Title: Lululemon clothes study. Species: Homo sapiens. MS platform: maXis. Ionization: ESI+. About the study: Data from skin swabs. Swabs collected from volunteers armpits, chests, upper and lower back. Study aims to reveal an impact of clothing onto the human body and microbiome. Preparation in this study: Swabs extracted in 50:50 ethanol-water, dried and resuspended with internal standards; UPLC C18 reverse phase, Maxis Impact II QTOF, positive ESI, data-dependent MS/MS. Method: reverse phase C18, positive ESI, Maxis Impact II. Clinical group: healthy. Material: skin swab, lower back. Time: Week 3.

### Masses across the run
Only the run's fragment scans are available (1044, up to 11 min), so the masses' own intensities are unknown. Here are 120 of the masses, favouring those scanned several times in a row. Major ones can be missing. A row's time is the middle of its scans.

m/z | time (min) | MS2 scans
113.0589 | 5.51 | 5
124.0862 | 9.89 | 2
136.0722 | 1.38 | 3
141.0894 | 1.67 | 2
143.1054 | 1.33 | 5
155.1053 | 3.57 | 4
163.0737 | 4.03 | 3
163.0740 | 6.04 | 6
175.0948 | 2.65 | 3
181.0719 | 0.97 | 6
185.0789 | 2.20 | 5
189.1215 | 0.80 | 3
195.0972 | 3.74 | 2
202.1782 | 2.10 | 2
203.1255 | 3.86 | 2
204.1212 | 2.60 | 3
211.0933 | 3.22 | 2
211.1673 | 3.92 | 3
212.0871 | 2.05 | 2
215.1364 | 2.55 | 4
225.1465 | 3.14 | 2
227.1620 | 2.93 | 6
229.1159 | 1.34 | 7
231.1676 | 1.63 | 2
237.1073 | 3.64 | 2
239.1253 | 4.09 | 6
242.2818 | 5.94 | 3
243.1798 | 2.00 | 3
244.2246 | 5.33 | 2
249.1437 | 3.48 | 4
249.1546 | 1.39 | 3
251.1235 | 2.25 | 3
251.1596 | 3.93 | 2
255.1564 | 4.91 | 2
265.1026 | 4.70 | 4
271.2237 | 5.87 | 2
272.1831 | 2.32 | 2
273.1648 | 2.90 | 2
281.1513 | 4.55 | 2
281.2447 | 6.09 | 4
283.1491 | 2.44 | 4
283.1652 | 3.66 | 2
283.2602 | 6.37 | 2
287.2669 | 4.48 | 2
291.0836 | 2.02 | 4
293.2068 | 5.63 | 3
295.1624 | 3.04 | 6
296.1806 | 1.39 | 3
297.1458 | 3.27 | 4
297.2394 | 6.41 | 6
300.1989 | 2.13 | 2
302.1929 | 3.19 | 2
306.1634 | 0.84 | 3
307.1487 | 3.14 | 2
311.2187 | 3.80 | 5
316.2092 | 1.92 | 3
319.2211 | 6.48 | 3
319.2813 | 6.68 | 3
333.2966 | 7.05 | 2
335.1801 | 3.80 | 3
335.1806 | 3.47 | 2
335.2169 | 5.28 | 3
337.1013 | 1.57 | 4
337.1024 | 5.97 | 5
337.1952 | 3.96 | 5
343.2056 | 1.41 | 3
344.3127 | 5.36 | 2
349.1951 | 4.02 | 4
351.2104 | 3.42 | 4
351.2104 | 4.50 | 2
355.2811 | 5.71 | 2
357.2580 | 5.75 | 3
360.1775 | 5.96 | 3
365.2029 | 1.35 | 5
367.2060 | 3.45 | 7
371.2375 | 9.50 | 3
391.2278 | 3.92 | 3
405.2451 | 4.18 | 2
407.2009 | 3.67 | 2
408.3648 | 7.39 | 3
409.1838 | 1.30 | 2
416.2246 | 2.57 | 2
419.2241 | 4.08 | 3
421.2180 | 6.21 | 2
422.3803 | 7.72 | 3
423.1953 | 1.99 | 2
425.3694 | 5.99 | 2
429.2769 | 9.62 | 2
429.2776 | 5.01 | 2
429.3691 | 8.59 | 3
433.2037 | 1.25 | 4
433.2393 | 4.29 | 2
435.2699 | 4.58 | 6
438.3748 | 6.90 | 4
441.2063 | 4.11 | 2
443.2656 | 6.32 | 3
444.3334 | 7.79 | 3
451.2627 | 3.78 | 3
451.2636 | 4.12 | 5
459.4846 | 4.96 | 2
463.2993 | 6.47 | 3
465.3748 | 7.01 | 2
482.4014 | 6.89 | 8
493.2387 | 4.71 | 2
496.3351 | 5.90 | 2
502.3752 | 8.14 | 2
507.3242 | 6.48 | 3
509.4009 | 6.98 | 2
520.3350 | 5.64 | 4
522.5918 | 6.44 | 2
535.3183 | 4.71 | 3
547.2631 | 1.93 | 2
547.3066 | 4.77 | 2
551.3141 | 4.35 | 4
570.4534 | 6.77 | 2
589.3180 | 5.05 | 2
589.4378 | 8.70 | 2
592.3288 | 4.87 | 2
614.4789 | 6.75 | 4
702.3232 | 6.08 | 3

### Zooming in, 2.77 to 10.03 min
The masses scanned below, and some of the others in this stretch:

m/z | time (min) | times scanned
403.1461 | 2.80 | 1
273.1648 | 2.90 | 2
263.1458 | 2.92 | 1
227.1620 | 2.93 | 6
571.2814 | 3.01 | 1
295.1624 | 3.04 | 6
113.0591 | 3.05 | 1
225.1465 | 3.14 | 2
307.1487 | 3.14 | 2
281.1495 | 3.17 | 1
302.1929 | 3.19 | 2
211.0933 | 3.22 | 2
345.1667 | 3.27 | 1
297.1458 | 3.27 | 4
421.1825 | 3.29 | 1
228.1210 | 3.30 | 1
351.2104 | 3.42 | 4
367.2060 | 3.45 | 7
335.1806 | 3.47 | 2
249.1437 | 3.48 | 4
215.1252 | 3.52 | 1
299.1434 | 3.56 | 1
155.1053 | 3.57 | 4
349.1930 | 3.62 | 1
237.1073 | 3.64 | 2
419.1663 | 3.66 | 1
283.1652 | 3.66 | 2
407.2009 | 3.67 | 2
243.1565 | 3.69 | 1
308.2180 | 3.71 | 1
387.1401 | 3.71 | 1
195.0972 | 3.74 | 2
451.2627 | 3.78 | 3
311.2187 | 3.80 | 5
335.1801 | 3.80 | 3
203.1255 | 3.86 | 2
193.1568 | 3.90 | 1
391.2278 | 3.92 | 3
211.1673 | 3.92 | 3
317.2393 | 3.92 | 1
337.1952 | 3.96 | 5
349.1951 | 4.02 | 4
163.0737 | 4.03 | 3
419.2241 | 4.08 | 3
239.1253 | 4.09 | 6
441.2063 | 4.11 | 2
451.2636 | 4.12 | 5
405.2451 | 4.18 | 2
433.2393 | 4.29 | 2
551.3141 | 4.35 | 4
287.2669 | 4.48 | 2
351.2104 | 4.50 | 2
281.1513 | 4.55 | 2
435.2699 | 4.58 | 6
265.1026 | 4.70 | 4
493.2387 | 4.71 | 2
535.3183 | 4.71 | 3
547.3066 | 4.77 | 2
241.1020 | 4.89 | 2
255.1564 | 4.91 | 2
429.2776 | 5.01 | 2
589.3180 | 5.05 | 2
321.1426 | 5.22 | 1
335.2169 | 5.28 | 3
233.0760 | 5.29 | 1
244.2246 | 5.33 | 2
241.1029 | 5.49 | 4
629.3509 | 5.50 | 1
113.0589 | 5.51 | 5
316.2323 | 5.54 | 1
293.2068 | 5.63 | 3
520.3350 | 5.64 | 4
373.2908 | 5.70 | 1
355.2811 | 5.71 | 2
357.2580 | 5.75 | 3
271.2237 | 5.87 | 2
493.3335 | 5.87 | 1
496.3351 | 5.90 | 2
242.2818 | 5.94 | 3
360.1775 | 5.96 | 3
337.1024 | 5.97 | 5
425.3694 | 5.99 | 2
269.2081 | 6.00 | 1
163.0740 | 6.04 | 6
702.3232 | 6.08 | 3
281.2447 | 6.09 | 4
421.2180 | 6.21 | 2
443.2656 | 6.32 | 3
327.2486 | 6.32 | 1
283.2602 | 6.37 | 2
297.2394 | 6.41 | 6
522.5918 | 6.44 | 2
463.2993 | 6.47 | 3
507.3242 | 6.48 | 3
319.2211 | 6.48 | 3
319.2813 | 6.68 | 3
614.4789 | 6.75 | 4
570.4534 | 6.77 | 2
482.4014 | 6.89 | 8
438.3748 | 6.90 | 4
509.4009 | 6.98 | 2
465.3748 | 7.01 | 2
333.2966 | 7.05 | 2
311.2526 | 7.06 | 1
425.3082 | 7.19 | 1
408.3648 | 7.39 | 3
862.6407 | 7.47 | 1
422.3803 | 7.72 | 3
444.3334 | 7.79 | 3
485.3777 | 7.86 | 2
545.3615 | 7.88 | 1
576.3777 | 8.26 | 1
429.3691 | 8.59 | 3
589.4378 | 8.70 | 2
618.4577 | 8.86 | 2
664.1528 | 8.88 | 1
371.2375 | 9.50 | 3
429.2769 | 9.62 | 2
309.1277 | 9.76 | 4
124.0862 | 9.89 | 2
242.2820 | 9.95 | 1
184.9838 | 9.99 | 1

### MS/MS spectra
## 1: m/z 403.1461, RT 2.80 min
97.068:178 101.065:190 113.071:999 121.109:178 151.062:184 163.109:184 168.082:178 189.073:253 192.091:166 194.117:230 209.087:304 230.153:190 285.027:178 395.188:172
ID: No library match. Formula: undetermined.

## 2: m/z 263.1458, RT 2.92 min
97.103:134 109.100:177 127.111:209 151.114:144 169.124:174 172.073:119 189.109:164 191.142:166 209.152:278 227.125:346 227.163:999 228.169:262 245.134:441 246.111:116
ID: Best ion formula, uncertain: C12H23O6+. This scan alone may not settle the call. Some main peaks are unassigned, so the spectrum may be mixed.

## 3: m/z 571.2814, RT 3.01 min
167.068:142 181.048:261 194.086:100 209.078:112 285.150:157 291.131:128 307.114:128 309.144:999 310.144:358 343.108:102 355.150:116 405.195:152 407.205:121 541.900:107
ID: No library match. Candidate ion formulas, none certain: C22H43N4O13+, score 0.25; C34H39N2O6+, score 0.08.

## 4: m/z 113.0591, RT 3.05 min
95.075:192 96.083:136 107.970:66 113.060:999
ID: Best ion formula, uncertain: C6H9O2+.

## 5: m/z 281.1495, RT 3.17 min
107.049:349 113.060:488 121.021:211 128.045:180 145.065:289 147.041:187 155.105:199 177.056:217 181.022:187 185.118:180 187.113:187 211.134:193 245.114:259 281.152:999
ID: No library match. Candidate ion formulas, none certain: C14H21N2O4+, score 0.22.

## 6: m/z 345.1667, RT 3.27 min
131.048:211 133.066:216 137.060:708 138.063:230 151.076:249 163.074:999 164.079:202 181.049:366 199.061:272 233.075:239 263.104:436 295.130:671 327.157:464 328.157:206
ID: Best ion formula, uncertain: C20H25O5+.
Possible structures (probability): Secoisolariciresinol, COc1cc(CC(CO)C(CO)Cc2ccc(O)c(OC)c2)ccc1O as [M+H-H2O]+ 10%; 3,4-Divanillyltetrahydrofuran, COc1cc(CC2COCC2Cc2ccc(O)c(OC)c2)ccc1O as [M+H]+ 7%; none of these 83%
Annotated peaks: 131.048 = C9H7O+; 133.066 = C9H9O+; 137.060 = C8H9O2+; 151.076 = C9H11O2+ (loss of C11H14O3); 163.074 = C10H11O2+ (loss of C10H14O3); 181.049 = C9H9O4+ (loss of C11H16O); 199.061 = C9H11O5+ (loss of C11H14); 263.104 = C18H15O2+; 295.130 = C19H19O3+; 327.157 = C20H23O4+ (loss of H2O)

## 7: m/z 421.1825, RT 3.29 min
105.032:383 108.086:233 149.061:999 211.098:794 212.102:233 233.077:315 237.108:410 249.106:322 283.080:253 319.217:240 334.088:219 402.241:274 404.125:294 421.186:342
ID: The ion is C22H29O8+. This ion alone may not settle the call. Some main peaks are unassigned, so the spectrum may be mixed.

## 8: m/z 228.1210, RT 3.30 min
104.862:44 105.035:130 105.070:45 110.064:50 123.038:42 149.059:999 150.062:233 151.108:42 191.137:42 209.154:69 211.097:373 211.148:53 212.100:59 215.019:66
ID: Likely 2-(2-Hydroxyethoxy)ethyl benzoate, O=C(OCCOCCO)c1ccccc1 (C11H14O4, [M+NH4]+). Class: Benzene and substituted derivatives. This scan alone may not settle the call.
Possible structures for C11H14O4 [M+NH4]+ (probability): 2-(2-Hydroxyethoxy)ethyl benzoate, O=C(OCCOCCO)c1ccccc1 71%; none of these 29%
Annotated peaks: 105.035 = C7H5O+ benzoyl; 105.070 = C8H9+ (loss of C3H9NO4); 149.059 = C9H9O2+; 211.097 = C11H15O4+ (loss of NH3)

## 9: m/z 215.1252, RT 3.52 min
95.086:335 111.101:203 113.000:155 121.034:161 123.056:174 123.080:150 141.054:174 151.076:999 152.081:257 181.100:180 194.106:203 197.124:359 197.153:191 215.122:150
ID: The ion is C11H19O4+. This scan alone may not settle the call. Some main peaks are unassigned, so the spectrum may be mixed.

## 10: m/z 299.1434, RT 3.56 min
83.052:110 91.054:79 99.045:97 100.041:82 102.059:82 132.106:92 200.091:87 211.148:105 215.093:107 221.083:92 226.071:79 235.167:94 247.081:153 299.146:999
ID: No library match. Formula: undetermined. Fragments with one fitting formula: 100.041 C4H6NO2+.

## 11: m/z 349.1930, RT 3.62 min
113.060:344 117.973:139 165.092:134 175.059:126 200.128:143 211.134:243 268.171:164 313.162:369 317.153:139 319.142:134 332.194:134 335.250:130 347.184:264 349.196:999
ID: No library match. Formula: undetermined.

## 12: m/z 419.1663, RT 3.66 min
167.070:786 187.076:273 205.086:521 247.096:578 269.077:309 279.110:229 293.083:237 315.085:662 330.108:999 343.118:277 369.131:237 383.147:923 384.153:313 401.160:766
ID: [M+H]+ of C22H26O8; a weak lead is syringaresinol, COc1cc(C2OCC3C(c4cc(OC)c(O)c(OC)c4)OCC23)cc(OC)c1O or something close to it.
Possible structures for C22H26O8 [M+H]+ (probability): syringaresinol, COc1cc(C2OCC3C(c4cc(OC)c(O)c(OC)c4)OCC23)cc(OC)c1O 22%; none of these 78%
Annotated peaks: 167.070 = C9H11O3+; 187.076 = C12H11O2+; 205.086 = C12H13O3+; 247.096 = C14H15O4+ (loss of C8H12O4); 279.110 = C11H19O8+ (loss of C11H8); 315.085 = C17H15O6+ (loss of C5H12O2); 343.118 = C19H19O6+ (loss of C3H8O2); 369.131 = C21H21O6+; 383.147 = C22H23O6+ (loss of 2 H2O); 401.160 = C22H25O7+ (loss of H2O)

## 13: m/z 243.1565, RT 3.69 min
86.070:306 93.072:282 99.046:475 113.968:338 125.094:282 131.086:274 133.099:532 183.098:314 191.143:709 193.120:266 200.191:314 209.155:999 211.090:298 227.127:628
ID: Best ion formula, uncertain: C13H23O4+. This scan alone may not settle the call. Some main peaks are unassigned, so the spectrum may be mixed.

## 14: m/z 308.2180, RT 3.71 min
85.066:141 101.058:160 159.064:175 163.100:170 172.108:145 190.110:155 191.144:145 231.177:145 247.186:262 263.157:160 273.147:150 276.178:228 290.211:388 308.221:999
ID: Best ion formula, uncertain: C18H30NO3+. This scan alone may not settle the call.

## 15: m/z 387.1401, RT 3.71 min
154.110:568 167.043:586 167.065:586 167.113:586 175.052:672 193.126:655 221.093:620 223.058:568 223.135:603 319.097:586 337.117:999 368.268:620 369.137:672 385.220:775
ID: Best ion formula, uncertain: C21H23O7+. This scan alone may not settle the call. Some main peaks are unassigned, so the spectrum may be mixed.

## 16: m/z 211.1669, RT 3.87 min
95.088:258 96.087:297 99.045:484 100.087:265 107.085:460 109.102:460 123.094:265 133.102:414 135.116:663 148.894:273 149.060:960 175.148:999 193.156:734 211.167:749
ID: The ion is C13H23O2+. This scan alone may not settle the call.

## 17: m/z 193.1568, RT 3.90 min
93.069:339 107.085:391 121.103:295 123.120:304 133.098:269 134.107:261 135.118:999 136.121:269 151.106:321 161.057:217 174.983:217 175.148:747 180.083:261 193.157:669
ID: C13H21O+; most likely C13H20O as [M+H]+. No structure assigned. This scan alone may not settle the call.
Possible structures for C13H20O [M+H]+ (probability): Ionone, CC(=O)C=CC1C(C)=CCCC1(C)C 9%; 1-(3-methyl-6-prop-1-en-2-ylcyclohex-2-en-1-yl)propan-2-one, C=C(C)C1CCC(C)=CC1CC(C)=O 5%; pseudoionone, CC(=O)C=CC=C(C)CCC=C(C)C 3%; none of these 83%
Annotated peaks: 93.069 = C7H9+ (loss of C6H12O); 107.085 = C8H11+ (loss of C5H10O); 121.103 = C9H13+ (loss of C4H8O); 135.118 = C10H15+ (loss of C3H6O); 175.148 = C13H19+ (loss of H2O); 193.157 = C13H21O+ precursor

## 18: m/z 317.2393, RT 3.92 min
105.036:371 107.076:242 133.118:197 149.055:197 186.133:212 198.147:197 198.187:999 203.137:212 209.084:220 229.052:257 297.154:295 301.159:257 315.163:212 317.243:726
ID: Best ion formula, uncertain: C16H33N2O4+. This scan alone may not settle the call. Some main peaks are unassigned, so the spectrum may be mixed.

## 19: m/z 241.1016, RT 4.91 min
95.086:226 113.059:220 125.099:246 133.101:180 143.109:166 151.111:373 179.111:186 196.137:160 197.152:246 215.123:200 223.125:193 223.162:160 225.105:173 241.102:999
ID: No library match. Formula: undetermined. Fragments with one fitting formula: 95.086 C7H11+.

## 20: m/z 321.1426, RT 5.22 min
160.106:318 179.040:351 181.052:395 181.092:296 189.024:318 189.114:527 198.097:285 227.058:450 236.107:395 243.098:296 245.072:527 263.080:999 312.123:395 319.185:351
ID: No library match. Formula: undetermined. Mass differences fit C6H6 to 243.098.

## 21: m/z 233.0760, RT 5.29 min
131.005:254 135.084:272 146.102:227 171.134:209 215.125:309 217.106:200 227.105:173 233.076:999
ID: Best ion formula, uncertain: C11H14NaO4+. This ion alone may not settle the call. Some main peaks are unassigned, so the spectrum may be mixed.

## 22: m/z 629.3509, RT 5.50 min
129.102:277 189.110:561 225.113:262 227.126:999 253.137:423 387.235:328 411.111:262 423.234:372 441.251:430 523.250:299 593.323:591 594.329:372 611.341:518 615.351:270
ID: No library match. Formula: undetermined. Mass differences fit H2O to 611.341.

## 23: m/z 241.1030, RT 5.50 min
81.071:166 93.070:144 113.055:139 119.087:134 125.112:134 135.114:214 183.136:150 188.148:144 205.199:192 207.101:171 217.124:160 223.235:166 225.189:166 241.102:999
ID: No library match. Formula: undetermined. Fragments with one fitting formula: 81.071 C6H9+.

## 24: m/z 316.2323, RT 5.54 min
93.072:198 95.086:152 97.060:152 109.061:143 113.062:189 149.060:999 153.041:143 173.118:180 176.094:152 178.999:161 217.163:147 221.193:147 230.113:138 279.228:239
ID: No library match. Formula: undetermined. Fragments with one fitting formula: 95.086 C7H11+, 93.072 C7H9+.

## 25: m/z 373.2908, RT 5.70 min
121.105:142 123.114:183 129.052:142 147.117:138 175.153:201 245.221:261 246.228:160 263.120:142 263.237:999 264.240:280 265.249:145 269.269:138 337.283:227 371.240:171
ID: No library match. Formula: undetermined.

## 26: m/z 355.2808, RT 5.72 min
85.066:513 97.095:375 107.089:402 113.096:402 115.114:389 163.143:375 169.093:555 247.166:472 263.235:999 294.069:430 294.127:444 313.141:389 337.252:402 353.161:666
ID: Best ion formula, uncertain: C21H39O4+. This scan alone may not settle the call. Some main peaks are unassigned, so the spectrum may be mixed.

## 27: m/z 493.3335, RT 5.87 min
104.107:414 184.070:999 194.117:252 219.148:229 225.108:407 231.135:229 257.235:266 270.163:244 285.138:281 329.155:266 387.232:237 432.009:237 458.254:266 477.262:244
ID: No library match. Formula: undetermined. Fragments with one fitting formula: 104.107 C5H14NO+. Possible markers: 104.107 (choline).

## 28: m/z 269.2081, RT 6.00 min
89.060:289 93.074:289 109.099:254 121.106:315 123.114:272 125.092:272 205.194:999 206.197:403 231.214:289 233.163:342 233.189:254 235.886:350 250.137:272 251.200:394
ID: Best ion formula, uncertain: C16H29O3+. This scan alone may not settle the call. Some main peaks are unassigned, so the spectrum may be mixed.

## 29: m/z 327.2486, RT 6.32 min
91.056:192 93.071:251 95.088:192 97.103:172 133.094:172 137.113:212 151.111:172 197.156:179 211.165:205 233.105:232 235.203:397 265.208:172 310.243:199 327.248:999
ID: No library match. Formula: undetermined. Fragments with one fitting formula: 97.103 C7H13+, 93.071 C7H9+.

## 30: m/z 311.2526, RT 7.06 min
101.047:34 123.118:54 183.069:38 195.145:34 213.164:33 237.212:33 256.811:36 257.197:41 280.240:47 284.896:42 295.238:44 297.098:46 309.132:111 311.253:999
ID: The ion is C17H36NaO3+. This ion alone may not settle the call.

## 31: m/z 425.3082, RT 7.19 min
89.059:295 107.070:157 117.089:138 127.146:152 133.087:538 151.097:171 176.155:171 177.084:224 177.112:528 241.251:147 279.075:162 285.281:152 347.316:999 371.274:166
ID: Best ion formula, uncertain: C21H45O8+. This scan alone may not settle the call.
Possible structures for C21H44O8 [M+H]+ (probability): CCCCCCCOCCOCCOCCOCCOCCOCCOCCO 28%; CCCCOCCOCCOCCOCCOCC(O)COCCOCCCC 7%; none of these 65%
Annotated peaks: 89.059 = C4H9O2+; 107.070 = C4H11O3+; 133.087 = C6H13O3+; 151.097 = C6H15O4+; 177.112 = C8H17O4+; 241.251 = C16H33O+ (loss of C5H12O7); 285.281 = C18H37O2+ (loss of C3H8O6); 347.316 = C20H43O4+ (loss of CH2O4)

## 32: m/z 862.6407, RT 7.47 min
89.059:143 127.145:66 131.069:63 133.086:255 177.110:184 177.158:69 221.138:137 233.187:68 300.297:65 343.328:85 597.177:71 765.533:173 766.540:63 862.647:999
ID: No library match. Formula: undetermined. Fragments with one fitting formula: 89.059 C4H9O2+. Possible markers: 89.059 (polyethylene glycol unit).

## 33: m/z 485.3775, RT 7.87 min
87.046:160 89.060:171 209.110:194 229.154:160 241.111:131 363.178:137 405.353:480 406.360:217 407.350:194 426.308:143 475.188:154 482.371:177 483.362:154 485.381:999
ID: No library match. Formula: undetermined. Mass differences fit C3H9N to 426.308. Fragments with one fitting formula: 89.060 C4H9O2+, 87.046 C4H7O2+. Possible markers: 89.060 (polyethylene glycol unit).

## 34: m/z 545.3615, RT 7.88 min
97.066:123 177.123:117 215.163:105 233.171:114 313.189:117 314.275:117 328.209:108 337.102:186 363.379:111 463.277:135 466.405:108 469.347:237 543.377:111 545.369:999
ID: Best ion formula, uncertain: C27H54NaO9+. This ion alone may not settle the call.

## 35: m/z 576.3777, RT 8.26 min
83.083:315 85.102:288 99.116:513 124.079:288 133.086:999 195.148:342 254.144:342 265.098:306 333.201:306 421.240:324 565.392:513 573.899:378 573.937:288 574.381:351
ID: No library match. Formula: undetermined. Fragments with one fitting formula: 99.116 C7H15+, 85.102 C6H13+.

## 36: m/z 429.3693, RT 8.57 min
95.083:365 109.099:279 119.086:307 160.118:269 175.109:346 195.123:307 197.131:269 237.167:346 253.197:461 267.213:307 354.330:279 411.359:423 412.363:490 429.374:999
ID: Best ion formula, uncertain: C29H49O2+. This scan alone may not settle the call. Some main peaks are unassigned, so the spectrum may be mixed.

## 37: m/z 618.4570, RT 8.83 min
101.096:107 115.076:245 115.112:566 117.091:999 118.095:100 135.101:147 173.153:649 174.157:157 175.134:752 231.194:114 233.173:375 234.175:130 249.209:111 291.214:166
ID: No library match. Formula: undetermined. Fragments with one fitting formula: 135.101 C6H15O3+.

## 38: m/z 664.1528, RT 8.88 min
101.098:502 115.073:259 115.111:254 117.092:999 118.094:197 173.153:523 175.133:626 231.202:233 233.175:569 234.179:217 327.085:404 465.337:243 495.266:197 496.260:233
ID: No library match. Formula: undetermined. Fragments with one fitting formula: 101.098 C6H13O+.

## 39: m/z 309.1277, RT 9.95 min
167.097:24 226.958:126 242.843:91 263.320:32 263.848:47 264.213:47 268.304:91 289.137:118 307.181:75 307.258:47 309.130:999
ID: Best ion formula, uncertain: C14H22NaO6+. This ion alone may not settle the call.

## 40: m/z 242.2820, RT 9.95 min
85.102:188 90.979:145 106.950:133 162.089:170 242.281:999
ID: Best ion formula, uncertain: C16H36N+.

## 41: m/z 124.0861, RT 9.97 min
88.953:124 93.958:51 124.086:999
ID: Best ion formula, uncertain: C6H10N3+. This scan alone may not settle the call.

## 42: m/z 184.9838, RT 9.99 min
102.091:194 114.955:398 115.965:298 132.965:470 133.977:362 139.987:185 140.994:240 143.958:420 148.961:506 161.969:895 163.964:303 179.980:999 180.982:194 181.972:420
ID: Likely inorganic or metal-containing ion.

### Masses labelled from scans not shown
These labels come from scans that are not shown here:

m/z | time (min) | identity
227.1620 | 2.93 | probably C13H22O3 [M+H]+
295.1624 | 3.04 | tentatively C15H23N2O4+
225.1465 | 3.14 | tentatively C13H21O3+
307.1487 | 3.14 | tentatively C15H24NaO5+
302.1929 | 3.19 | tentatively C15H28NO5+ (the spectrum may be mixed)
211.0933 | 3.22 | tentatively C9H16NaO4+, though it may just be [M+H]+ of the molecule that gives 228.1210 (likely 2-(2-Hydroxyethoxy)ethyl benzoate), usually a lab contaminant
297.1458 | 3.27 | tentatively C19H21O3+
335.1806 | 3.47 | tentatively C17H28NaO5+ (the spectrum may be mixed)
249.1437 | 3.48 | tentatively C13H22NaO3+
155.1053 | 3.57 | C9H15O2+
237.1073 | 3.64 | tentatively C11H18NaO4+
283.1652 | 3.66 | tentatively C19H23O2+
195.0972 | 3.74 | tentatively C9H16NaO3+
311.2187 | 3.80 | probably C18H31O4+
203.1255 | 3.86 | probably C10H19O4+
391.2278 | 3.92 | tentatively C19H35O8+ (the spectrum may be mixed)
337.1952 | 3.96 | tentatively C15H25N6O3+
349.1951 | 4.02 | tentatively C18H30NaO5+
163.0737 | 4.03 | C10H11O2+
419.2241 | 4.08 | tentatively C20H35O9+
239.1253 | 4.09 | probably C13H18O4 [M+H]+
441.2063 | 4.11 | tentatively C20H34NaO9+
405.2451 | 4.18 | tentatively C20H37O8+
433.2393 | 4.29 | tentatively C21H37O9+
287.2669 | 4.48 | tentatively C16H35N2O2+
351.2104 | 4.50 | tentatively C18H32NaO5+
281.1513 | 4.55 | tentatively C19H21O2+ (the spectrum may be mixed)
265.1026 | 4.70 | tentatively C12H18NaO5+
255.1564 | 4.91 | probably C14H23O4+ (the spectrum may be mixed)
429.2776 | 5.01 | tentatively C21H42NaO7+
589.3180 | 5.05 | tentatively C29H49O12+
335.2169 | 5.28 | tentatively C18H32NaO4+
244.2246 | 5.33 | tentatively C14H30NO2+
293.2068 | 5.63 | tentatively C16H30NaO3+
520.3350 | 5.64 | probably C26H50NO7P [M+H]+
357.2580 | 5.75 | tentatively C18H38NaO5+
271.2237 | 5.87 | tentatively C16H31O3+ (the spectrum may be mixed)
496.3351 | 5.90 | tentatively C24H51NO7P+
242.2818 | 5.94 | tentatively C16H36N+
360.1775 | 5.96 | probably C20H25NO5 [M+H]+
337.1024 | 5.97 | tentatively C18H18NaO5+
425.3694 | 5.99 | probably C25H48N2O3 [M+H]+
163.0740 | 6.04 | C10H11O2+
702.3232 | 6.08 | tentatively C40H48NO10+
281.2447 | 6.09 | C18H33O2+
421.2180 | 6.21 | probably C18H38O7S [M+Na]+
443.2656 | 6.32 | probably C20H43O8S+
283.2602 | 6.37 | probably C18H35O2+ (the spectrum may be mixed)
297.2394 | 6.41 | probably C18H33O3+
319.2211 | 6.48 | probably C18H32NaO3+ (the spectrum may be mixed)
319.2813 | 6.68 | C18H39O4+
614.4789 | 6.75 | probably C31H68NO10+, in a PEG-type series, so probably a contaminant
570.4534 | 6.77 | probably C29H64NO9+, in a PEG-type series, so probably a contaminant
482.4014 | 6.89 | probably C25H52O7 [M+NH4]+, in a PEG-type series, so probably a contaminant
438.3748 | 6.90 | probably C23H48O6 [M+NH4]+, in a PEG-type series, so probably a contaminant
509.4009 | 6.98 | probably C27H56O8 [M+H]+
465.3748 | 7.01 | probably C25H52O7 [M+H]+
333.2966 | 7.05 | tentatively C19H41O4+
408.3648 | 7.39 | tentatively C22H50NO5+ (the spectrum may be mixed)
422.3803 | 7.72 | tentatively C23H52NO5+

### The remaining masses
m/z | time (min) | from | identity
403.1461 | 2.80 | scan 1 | unassigned
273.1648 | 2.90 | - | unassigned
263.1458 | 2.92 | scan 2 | tentatively C12H23O6+ (the spectrum may be mixed)
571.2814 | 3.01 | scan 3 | unassigned
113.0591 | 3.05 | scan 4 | tentatively C6H9O2+
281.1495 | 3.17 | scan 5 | unassigned
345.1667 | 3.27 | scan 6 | tentatively C20H25O5+
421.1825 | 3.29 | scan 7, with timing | probably [2M+H]+ of the molecule that gives 228.1210 (likely 2-(2-Hydroxyethoxy)ethyl benzoate), usually a lab contaminant
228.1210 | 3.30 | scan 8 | likely 2-(2-Hydroxyethoxy)ethyl benzoate, C11H14O4 [M+NH4]+, usually a lab contaminant
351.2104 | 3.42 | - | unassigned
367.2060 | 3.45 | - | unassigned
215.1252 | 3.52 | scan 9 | probably C11H19O4+ (the spectrum may be mixed)
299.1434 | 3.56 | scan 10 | unassigned
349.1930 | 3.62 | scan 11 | unassigned
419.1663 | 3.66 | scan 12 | tentatively syringaresinol or an isomer, C22H26O8 [M+H]+
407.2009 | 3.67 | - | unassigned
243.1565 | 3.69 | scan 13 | tentatively C13H23O4+ (the spectrum may be mixed)
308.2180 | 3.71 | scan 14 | tentatively C18H30NO3+
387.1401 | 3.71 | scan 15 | tentatively C21H23O7+ (the spectrum may be mixed)
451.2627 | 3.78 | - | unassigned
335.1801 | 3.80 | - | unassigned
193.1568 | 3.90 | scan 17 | probably C13H20O [M+H]+
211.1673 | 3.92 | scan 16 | probably C13H23O2+
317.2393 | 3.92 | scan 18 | tentatively C16H33N2O4+ (the spectrum may be mixed)
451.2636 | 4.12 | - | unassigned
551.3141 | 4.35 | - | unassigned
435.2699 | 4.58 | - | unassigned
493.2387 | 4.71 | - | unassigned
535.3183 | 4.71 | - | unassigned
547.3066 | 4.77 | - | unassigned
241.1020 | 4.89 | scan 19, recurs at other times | unassigned (perhaps background, or a peak's tail)
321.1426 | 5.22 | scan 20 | unassigned
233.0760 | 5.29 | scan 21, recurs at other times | tentatively C11H14NaO4+ (the spectrum may be mixed) (perhaps background, or a peak's tail)
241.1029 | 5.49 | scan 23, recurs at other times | unassigned (perhaps background, or a peak's tail)
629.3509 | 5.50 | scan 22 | unassigned
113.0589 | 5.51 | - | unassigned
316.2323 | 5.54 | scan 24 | unassigned
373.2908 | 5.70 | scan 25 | unassigned
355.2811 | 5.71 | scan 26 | tentatively C21H39O4+ (the spectrum may be mixed)
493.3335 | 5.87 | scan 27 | unassigned
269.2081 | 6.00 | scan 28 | tentatively C16H29O3+ (the spectrum may be mixed)
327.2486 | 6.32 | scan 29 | unassigned
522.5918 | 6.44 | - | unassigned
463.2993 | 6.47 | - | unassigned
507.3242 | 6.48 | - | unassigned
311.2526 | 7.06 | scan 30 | probably C17H36NaO3+
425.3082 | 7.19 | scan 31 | tentatively C21H45O8+
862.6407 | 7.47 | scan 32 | unassigned
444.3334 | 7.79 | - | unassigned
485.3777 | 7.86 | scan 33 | unassigned
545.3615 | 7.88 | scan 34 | tentatively C27H54NaO9+
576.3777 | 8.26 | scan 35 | unassigned
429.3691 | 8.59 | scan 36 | tentatively C29H49O2+ (the spectrum may be mixed)
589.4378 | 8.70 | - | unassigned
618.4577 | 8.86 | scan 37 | unassigned
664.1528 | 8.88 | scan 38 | unassigned
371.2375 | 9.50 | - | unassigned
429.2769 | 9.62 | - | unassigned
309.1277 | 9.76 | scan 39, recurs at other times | tentatively C14H22NaO6+ (perhaps background, or a peak's tail)
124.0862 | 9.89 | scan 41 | tentatively C6H10N3+
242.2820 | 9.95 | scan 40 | tentatively C16H36N+
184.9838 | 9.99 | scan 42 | probably an inorganic or metal-containing ion

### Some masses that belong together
- At 3.30 min, 2 masses probably come from one molecule, likely 2-(2-Hydroxyethoxy)ethyl benzoate (C11H14O4), usually a lab contaminant: 228.1210 [M+NH4]+ and 421.1825 [2M+H]+.